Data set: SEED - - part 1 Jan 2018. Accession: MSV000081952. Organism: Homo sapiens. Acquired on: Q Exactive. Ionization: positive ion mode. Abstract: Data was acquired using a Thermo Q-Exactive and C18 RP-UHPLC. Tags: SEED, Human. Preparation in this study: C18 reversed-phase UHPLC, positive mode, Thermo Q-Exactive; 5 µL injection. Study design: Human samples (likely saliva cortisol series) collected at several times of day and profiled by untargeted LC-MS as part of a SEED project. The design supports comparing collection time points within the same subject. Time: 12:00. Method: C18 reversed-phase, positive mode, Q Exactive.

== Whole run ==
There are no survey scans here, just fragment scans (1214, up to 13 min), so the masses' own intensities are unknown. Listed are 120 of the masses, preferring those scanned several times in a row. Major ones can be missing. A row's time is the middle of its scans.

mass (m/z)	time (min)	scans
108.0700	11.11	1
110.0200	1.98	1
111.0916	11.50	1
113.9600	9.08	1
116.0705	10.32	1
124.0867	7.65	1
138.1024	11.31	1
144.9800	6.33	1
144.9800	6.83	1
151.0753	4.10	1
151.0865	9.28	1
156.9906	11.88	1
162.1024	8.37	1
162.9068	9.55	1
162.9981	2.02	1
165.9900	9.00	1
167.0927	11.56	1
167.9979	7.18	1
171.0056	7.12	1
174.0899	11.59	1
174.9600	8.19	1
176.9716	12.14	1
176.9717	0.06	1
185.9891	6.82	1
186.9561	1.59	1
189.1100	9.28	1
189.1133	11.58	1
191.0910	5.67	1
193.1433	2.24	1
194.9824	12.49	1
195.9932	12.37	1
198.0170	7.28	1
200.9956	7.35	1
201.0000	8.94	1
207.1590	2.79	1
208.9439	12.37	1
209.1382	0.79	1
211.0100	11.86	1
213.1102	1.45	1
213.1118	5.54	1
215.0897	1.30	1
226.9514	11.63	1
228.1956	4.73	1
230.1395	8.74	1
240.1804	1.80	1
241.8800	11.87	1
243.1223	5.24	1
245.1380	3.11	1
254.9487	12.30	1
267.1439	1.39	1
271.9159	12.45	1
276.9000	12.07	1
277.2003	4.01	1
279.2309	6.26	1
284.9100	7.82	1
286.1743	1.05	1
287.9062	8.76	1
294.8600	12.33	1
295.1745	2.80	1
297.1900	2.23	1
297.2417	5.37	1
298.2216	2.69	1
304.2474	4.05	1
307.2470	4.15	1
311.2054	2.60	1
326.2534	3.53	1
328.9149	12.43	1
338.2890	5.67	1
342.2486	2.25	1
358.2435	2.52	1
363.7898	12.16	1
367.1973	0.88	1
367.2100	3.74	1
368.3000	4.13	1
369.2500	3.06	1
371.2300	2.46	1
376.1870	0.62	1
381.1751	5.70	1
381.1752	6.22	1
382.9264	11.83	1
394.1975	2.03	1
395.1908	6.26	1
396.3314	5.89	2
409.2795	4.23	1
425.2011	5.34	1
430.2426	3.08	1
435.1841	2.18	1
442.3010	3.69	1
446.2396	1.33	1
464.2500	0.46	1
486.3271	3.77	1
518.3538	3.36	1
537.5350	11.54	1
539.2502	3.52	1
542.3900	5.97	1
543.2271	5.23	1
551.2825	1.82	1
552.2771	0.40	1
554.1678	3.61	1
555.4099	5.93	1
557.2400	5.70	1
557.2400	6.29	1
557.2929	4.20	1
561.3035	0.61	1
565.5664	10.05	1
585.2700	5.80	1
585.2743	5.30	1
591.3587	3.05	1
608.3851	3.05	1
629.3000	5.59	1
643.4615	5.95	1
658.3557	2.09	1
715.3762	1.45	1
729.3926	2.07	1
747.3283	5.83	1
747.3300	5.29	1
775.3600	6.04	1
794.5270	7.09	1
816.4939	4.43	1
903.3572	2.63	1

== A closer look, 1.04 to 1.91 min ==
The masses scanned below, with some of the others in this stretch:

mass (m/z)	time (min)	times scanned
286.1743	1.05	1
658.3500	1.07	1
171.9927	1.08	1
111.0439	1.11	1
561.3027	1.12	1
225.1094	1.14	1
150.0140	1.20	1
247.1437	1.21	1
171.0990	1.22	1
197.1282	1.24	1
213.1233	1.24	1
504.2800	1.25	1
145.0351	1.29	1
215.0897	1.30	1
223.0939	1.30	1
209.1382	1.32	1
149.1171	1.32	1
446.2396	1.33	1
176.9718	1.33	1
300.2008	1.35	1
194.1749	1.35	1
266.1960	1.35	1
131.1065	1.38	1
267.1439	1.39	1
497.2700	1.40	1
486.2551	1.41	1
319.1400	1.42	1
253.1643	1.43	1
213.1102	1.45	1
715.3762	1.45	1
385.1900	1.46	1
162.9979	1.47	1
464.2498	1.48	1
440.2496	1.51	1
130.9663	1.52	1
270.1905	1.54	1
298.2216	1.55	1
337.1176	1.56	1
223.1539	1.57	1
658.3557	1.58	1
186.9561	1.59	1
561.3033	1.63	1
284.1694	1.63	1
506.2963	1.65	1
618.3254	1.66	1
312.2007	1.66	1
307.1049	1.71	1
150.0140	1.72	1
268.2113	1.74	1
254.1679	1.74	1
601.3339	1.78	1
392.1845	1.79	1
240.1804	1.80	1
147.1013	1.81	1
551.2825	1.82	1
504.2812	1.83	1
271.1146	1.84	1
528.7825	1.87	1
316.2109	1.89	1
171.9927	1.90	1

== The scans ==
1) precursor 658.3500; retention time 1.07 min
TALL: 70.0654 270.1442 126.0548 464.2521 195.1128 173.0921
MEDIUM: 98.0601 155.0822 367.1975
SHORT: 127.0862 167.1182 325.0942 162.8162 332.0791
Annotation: Small ions: 173.0921 C7H13N2O3+, 167.1182 C9H15N2O+, 126.0548 C6H8NO2+, 98.0601 C5H8NO+, 70.0654 C4H8N+. Possible markers: 70.0654 (proline immonium).

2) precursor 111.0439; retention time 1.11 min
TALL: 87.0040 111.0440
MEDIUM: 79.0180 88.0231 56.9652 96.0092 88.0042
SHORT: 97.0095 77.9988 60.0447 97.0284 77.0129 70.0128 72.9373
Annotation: Ion formula probably C6H7O2+. May be an in-source fragment. Much of the strong signal is not assigned to this ion.

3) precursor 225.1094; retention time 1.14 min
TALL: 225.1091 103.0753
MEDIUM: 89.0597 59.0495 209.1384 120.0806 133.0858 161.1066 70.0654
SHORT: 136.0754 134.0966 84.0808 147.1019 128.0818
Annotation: Tentative formulas, best first: C8H13N6O2+, score 0.58. If right, neutral C8H12N6O2, [M+H]+. If C8H13N6O2+: fragment formulas: 128.0818 C5H10N3O+, 84.0808 C5H10N+, 70.0654 C4H8N+, 59.0495 C3H7O+.

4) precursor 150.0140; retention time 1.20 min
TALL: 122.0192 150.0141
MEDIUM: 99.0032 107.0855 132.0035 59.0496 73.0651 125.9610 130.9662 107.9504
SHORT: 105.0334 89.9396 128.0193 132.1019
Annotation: Neutral losses: H2O to 132.0035, CO to 122.0192.

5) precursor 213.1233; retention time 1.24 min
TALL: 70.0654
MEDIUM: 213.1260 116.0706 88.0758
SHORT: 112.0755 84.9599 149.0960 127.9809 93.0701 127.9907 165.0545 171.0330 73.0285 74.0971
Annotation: [M+H]+ of C10H16N2O3; a weak lead is Pro-Pro, O=C(O)C1CCCN1C(=O)C1CCCN1 or something close to it. Likely class: Carboxylic acids and derivatives.
Assigned peaks:
116.0706: C5H10NO2+ (C5H7NO lost)
112.0755: C6H10NO+ (C4H7NO2 lost)
88.0758: C4H10NO+ (C6H7NO2 lost)
70.0654: C4H8N+ (C6H9NO3 lost)

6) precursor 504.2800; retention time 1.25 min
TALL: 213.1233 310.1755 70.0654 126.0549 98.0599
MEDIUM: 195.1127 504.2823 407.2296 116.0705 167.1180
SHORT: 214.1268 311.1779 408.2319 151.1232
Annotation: [M+H]+ of C25H37N5O6; a weak lead is O=C(O)C1CCCN1C(=O)C1CCCN1C(=O)C1CCCN1C(=O)C1CCCN1C(=O)C1CCCN1 or something close to it.
Assigned peaks:
504.2823: C25H38N5O6+ precursor
407.2296: C20H31N4O5+ (C5H7NO lost)
310.1755: C15H24N3O4+ (C10H14N2O2 lost)
213.1233: C10H17N2O3+
195.1127: C10H15N2O2+
167.1180: C9H15N2O+
126.0549: C6H8NO2+
116.0705: C5H10NO2+
98.0599: C5H8NO+
70.0654: C4H8N+

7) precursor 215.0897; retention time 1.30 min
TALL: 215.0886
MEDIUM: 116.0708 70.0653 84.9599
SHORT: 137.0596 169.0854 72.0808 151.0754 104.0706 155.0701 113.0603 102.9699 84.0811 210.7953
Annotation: Neutral losses: CH2O2 to 169.0854. Small ions: 155.0701 C8H11O3+, 104.0706 C4H10NO2+, 84.0811 C5H10N+, 72.0808 C4H10N+, 70.0653 C4H8N+. Possible markers: 84.0811 (lysine or pipecolate immonium), 70.0653 (proline immonium).

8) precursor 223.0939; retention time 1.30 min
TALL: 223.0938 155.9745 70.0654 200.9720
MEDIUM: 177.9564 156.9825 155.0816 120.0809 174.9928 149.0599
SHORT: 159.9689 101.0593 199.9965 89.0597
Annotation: Small ions: 155.0816 C7H11N2O2+, 120.0809 C8H10N+, 89.0597 C4H9O2+, 70.0654 C4H8N+. Possible markers: 120.0809 (phenylalanine immonium), 70.0654 (proline immonium).

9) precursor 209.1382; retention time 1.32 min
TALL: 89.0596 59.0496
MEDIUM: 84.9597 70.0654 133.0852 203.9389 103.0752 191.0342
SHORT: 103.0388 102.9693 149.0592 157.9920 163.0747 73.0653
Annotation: Small ions: 103.0752 C5H11O2+, 89.0596 C4H9O2+, 73.0653 C4H9O+, 70.0654 C4H8N+, 59.0496 C3H7O+. Possible markers: 89.0596 (polyethylene glycol unit), 70.0654 (proline immonium).

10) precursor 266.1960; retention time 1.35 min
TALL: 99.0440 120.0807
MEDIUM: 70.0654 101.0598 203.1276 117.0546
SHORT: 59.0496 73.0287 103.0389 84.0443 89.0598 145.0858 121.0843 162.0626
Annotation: Ion formula probably C12H28NO5+.
Assigned peaks:
203.1276: C10H19O4+
145.0858: C7H13O3+
120.0807: C8H10N+
117.0546: C5H9O3+
103.0389: C4H7O3+
101.0598: C5H9O2+
99.0440: C5H7O2+
89.0598: C4H9O2+ (C8H19NO3 lost)
84.0443: C4H6NO+
73.0287: C3H5O2+
70.0654: C4H8N+
59.0496: C3H7O+

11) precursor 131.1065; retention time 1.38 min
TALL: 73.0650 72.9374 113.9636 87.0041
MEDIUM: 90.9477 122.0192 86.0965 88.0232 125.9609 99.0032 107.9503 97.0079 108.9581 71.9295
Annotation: Small ions: 86.0965 C5H12N+, 73.0650 C4H9O+. Possible markers: 86.0965 (leucine or isoleucine immonium).

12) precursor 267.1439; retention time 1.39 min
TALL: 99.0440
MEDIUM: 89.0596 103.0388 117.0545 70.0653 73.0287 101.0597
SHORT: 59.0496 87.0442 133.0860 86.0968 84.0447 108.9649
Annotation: Small ions: 133.0860 C6H13O3+, 117.0545 C5H9O3+, 103.0388 C4H7O3+, 101.0597 C5H9O2+, 89.0596 C4H9O2+, 87.0442 C4H7O2+, 86.0968 C5H12N+, 73.0287 C3H5O2+, 70.0653 C4H8N+, 59.0496 C3H7O+. Possible markers: 89.0596 (polyethylene glycol unit), 70.0653 (proline immonium). Tentative formulas, best first: C12H19N4O3+, score 0.12.

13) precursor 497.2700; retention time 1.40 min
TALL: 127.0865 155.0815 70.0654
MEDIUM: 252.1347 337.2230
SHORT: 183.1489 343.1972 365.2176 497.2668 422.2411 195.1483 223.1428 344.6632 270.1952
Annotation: [M+H]+ of C22H36N6O7; a weak lead is CC(NC(=O)C1CCCN1C(=O)CNC(=O)C(NC(=O)C1CCCN1C(=O)CN)C(C)C)C(=O)O or something close to it. Likely class: Polypeptides.
Assigned peaks:
497.2668: C22H37N6O7+ precursor
365.2176: C18H29N4O4+ (C4H8N2O3 lost)
343.1972: C15H27N4O5+ (C7H10N2O2 lost)
270.1952: C17H24N3+
252.1347: C12H18N3O3+
195.1483: C11H19N2O+
183.1489: C10H19N2O+
155.0815: C7H11N2O2+
127.0865: C6H11N2O+
70.0654: C4H8N+

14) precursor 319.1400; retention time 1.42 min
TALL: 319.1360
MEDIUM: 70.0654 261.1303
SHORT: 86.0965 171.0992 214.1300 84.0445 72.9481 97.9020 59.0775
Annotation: Small ions: 86.0965 C5H12N+, 84.0445 C4H6NO+, 70.0654 C4H8N+. Possible markers: 70.0654 (proline immonium).

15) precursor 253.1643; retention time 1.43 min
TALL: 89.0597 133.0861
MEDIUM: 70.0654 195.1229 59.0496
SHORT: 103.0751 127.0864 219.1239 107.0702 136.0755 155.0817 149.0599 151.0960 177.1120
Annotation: Small ions: 133.0861 C6H13O3+, 127.0864 C6H11N2O+, 107.0702 C4H11O3+, 89.0597 C4H9O2+, 70.0654 C4H8N+, 59.0496 C3H7O+. Possible markers: 133.0861 (polyethylene glycol unit), 89.0597 (polyethylene glycol unit), 70.0654 (proline immonium).

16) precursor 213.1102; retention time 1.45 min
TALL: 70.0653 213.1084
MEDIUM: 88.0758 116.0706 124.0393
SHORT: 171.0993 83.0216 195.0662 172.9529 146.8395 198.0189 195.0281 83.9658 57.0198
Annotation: Small ions: 88.0758 C4H10NO+, 70.0653 C4H8N+. Possible markers: 70.0653 (proline immonium).

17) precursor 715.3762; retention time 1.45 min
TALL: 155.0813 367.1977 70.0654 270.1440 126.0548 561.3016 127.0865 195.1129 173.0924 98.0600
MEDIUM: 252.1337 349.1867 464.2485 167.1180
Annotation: Small ions: 167.1180 C9H15N2O+, 155.0813 C7H11N2O2+, 127.0865 C6H11N2O+, 126.0548 C6H8NO2+, 98.0600 C5H8NO+, 70.0654 C4H8N+. Possible markers: 70.0654 (proline immonium). Tentative formulas, best first: C36H56N2NaO11+, score 0.08.

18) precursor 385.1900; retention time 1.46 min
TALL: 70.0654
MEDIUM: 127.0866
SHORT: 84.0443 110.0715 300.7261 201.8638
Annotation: Small ions: 127.0866 C6H11N2O+, 84.0443 C4H6NO+, 70.0654 C4H8N+. Possible markers: 70.0654 (proline immonium). Tentative formulas, best first: C25H25N2O2+, score 0.23; C17H29N4O4S+, score 0.12.

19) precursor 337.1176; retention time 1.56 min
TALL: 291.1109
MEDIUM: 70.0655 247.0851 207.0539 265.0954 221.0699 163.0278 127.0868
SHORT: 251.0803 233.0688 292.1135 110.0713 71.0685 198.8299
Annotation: Small ions: 127.0868 C6H11N2O+, 70.0655 C4H8N+. Possible markers: 70.0655 (proline immonium). Tentative formulas, best first: C11H21N4O6S+, score 0.25.

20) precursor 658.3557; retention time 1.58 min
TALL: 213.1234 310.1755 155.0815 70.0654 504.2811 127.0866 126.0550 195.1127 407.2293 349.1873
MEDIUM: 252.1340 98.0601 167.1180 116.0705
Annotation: Likely formula C32H47N7O8 ([M+H]+, ion C32H48N7O8+).
Ranked candidates for C32H47N7O8 [M+H]+:
NCC(=O)N1CCCC1C(=O)N1CCCC1C(=O)N1CCCC1C(=O)N1CCCC1C(=O)N1CCCC1C(=O)N1CCCC1C(=O)O (in silico): 0.20
other: 0.80
Assigned peaks:
504.2811: C25H38N5O6+ (C7H10N2O2 lost)
407.2293: C20H31N4O5+
310.1755: C15H24N3O4+
252.1340: C12H18N3O3+
213.1234: C10H17N2O3+
195.1127: C10H15N2O2+
167.1180: C9H15N2O+
155.0815: C7H11N2O2+
127.0866: C6H11N2O+
126.0550: C6H8NO2+
116.0705: C5H10NO2+
98.0601: C5H8NO+
70.0654: C4H8N+

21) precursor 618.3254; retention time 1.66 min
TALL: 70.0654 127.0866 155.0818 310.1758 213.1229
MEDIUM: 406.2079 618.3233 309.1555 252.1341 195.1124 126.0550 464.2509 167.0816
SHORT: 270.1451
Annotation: Small ions: 167.0816 C8H11N2O2+, 155.0818 C7H11N2O2+, 127.0866 C6H11N2O+, 126.0550 C6H8NO2+, 70.0654 C4H8N+. Possible markers: 70.0654 (proline immonium).

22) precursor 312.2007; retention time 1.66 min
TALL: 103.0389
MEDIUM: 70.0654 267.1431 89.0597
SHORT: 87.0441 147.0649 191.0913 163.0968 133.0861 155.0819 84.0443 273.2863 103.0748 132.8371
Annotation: Neutral losses: C2H7N to 267.1431. Small ions: 133.0861 C6H13O3+, 103.0389 C4H7O3+, 89.0597 C4H9O2+, 87.0441 C4H7O2+, 84.0443 C4H6NO+, 70.0654 C4H8N+. Possible markers: 70.0654 (proline immonium). Tentative formulas, best first: C13H30NO7+, score 0.32.

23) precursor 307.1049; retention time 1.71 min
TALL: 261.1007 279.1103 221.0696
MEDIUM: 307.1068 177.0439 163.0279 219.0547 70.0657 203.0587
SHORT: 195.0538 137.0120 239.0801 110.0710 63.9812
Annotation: Reads as metal adduct ion.

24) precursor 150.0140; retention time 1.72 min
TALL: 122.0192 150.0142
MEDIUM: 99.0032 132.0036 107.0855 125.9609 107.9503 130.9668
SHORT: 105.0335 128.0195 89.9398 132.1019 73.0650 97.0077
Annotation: Neutral losses: H2O to 132.0036, CO to 122.0192.

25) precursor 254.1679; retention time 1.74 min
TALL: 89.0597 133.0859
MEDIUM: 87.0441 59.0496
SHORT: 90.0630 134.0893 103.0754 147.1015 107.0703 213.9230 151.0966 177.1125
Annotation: No annotation.

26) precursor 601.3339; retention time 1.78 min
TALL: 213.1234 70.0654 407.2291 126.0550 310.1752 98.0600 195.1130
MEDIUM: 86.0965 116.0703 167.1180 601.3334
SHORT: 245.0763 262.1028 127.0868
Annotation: [M+H]+ of C30H44N6O7; a weak lead is O=C(O)C1CCCN1C(=O)C1CCCN1C(=O)C1CCCN1C(=O)C1CCCN1C(=O)C1CCCN1C(=O)C1CCCN1 or something close to it.
Ranked candidates for C30H44N6O7 [M+H]+:
O=C(O)C1CCCN1C(=O)C1CCCN1C(=O)C1CCCN1C(=O)C1CCCN1C(=O)C1CCCN1C(=O)C1CCCN1: 0.43
other: 0.57
Assigned peaks:
601.3334: C30H45N6O7+ precursor
407.2291: C20H31N4O5+ (C10H14N2O2 lost)
310.1752: C15H24N3O4+
262.1028: C9H16N3O6+
245.0763: C9H13N2O6+
213.1234: C10H17N2O3+
195.1130: C10H15N2O2+
167.1180: C9H15N2O+
127.0868: C6H11N2O+
126.0550: C6H8NO2+
116.0703: C5H10NO2+
98.0600: C5H8NO+
86.0965: C5H12N+
70.0654: C4H8N+

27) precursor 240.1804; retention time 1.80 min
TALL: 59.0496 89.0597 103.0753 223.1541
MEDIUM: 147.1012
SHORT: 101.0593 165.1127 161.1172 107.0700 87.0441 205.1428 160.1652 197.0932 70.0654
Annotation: Likely Tetraglyme, COCCOCCOCCOCCOC (C10H22O5, [M+NH4]+).
Ranked candidates for C10H22O5 [M+NH4]+:
Tetraglyme, COCCOCCOCCOCCOC: 0.85
other: 0.15
Assigned peaks:
223.1541: C10H23O5+ (NH3 lost)
147.1012: C7H15O3+ (*CCOCCOCCOC)
103.0753: C5H11O2+ (*CCOCCOC)
101.0593: C5H9O2+
89.0597: C4H9O2+ (*COCCOC)
59.0496: C3H7O+

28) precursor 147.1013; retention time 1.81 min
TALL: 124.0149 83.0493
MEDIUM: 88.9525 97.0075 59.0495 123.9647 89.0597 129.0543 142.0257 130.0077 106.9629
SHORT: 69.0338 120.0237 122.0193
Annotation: The ion is C7H15O3+. May be an in-source fragment. Much of the strong signal is not assigned to this ion.

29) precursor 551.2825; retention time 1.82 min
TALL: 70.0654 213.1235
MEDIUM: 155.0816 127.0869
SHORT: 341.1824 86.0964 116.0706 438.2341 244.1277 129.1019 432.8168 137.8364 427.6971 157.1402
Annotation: [2M+Na]+ of C14H20N2O3; a weak lead is Valylphenylalanine, CC(C)C(N)C(=O)NC(Cc1ccccc1)C(=O)O or something close to it. This ion alone may not settle the call.
Assigned peaks:
438.2341: C23H33N3NaO4+ (C5H7NO2 lost)
213.1235: C10H17N2O3+
155.0816: C7H11N2O2+
129.1019: C6H13N2O+
127.0869: C6H11N2O+
116.0706: C5H10NO2+
86.0964: C5H12N+
70.0654: C4H8N+

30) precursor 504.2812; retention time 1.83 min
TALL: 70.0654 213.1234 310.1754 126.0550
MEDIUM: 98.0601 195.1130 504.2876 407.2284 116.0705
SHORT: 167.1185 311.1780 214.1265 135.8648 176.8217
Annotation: [M+H]+ of C25H37N5O6; a weak lead is O=C(O)C1CCCN1C(=O)C1CCCN1C(=O)C1CCCN1C(=O)C1CCCN1C(=O)C1CCCN1 or something close to it.
Ranked candidates for C25H37N5O6 [M+H]+:
O=C(O)C1CCCN1C(=O)C1CCCN1C(=O)C1CCCN1C(=O)C1CCCN1C(=O)C1CCCN1: 0.46
other: 0.54
Assigned peaks:
407.2284: C20H31N4O5+ (C5H7NO lost)
310.1754: C15H24N3O4+ (C10H14N2O2 lost)
213.1234: C10H17N2O3+
195.1130: C10H15N2O2+
167.1185: C9H15N2O+
126.0550: C6H8NO2+
116.0705: C5H10NO2+
98.0601: C5H8NO+
70.0654: C4H8N+

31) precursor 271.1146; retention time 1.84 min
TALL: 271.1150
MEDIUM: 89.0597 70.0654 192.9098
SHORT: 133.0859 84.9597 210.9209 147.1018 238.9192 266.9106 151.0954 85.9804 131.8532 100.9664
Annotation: Small ions: 147.1018 C7H15O3+, 133.0859 C6H13O3+, 89.0597 C4H9O2+, 70.0654 C4H8N+. Possible markers: 133.0859 (polyethylene glycol unit), 89.0597 (polyethylene glycol unit), 70.0654 (proline immonium).

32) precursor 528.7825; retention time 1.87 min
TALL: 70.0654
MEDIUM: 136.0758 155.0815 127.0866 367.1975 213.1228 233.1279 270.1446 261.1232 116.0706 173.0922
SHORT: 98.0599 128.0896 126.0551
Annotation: Small ions: 173.0922 C7H13N2O3+, 155.0815 C7H11N2O2+, 136.0758 C8H10NO+, 127.0866 C6H11N2O+, 116.0706 C5H10NO2+, 70.0654 C4H8N+. Possible markers: 136.0758 (tyrosine immonium), 70.0654 (proline immonium).

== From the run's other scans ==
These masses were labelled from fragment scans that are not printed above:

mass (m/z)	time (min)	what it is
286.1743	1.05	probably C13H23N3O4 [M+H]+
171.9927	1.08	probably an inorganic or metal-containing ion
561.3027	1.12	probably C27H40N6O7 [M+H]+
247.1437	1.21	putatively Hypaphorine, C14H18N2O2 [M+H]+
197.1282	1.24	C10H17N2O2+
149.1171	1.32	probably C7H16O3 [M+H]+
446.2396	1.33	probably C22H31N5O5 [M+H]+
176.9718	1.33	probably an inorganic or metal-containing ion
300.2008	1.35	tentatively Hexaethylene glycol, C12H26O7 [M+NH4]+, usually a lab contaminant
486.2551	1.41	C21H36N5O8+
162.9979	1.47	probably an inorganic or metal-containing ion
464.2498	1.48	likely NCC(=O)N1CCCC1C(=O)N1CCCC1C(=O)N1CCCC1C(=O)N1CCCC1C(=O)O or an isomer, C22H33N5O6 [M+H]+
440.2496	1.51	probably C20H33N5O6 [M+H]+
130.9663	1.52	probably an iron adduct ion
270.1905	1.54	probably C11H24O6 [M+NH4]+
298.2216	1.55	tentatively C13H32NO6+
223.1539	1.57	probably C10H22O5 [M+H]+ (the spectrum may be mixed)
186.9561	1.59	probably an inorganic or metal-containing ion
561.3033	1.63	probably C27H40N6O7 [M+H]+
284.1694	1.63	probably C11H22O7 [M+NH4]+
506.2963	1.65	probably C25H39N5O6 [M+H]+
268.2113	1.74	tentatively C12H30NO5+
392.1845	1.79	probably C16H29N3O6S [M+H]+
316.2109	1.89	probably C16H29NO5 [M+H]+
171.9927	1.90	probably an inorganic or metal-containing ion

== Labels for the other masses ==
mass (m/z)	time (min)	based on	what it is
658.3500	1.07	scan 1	unlabelled
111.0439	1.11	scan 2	tentatively C6H7O2+ (the spectrum may be mixed)
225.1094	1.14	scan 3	unlabelled
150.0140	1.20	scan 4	unlabelled
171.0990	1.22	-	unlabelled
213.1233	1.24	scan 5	tentatively Pro-Pro or an isomer, C10H16N2O3 [M+H]+
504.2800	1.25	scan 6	tentatively O=C(O)C1CCCN1C(=O)C1CCCN1C(=O)C1CCCN1C(=O)C1CCCN1C(=O)C1CCCN1 or an isomer, C25H37N5O6 [M+H]+
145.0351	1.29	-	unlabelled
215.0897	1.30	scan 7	unlabelled
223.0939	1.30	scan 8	unlabelled
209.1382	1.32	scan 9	unlabelled
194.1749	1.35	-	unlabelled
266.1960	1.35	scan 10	tentatively C12H28NO5+
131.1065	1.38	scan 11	unlabelled
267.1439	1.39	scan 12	unlabelled
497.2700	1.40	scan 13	tentatively CC(NC(=O)C1CCCN1C(=O)CNC(=O)C(NC(=O)C1CCCN1C(=O)CN)C(C)C)C(=O)O or an isomer, C22H36N6O7 [M+H]+
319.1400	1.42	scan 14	unlabelled
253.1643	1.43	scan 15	unlabelled
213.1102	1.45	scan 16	unlabelled
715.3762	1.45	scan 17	unlabelled
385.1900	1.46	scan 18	unlabelled
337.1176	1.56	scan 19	unlabelled
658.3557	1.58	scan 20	probably C32H47N7O8 [M+H]+
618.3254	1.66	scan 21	unlabelled
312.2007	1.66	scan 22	unlabelled
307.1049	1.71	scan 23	probably a metal adduct ion
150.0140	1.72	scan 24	unlabelled
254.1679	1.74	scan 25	unlabelled
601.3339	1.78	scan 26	tentatively O=C(O)C1CCCN1C(=O)C1CCCN1C(=O)C1CCCN1C(=O)C1CCCN1C(=O)C1CCCN1C(=O)C1CCCN1 or an isomer, C30H44N6O7 [M+H]+, usually a lab contaminant
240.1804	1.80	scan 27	likely Tetraglyme, C10H22O5 [M+NH4]+, usually a lab contaminant
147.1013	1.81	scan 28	probably C7H15O3+ (the spectrum may be mixed)
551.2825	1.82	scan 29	tentatively Valylphenylalanine or an isomer, C14H20N2O3 [2M+Na]+
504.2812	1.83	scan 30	tentatively O=C(O)C1CCCN1C(=O)C1CCCN1C(=O)C1CCCN1C(=O)C1CCCN1C(=O)C1CCCN1 or an isomer, C25H37N5O6 [M+H]+
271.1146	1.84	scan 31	unlabelled
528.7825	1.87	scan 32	unlabelled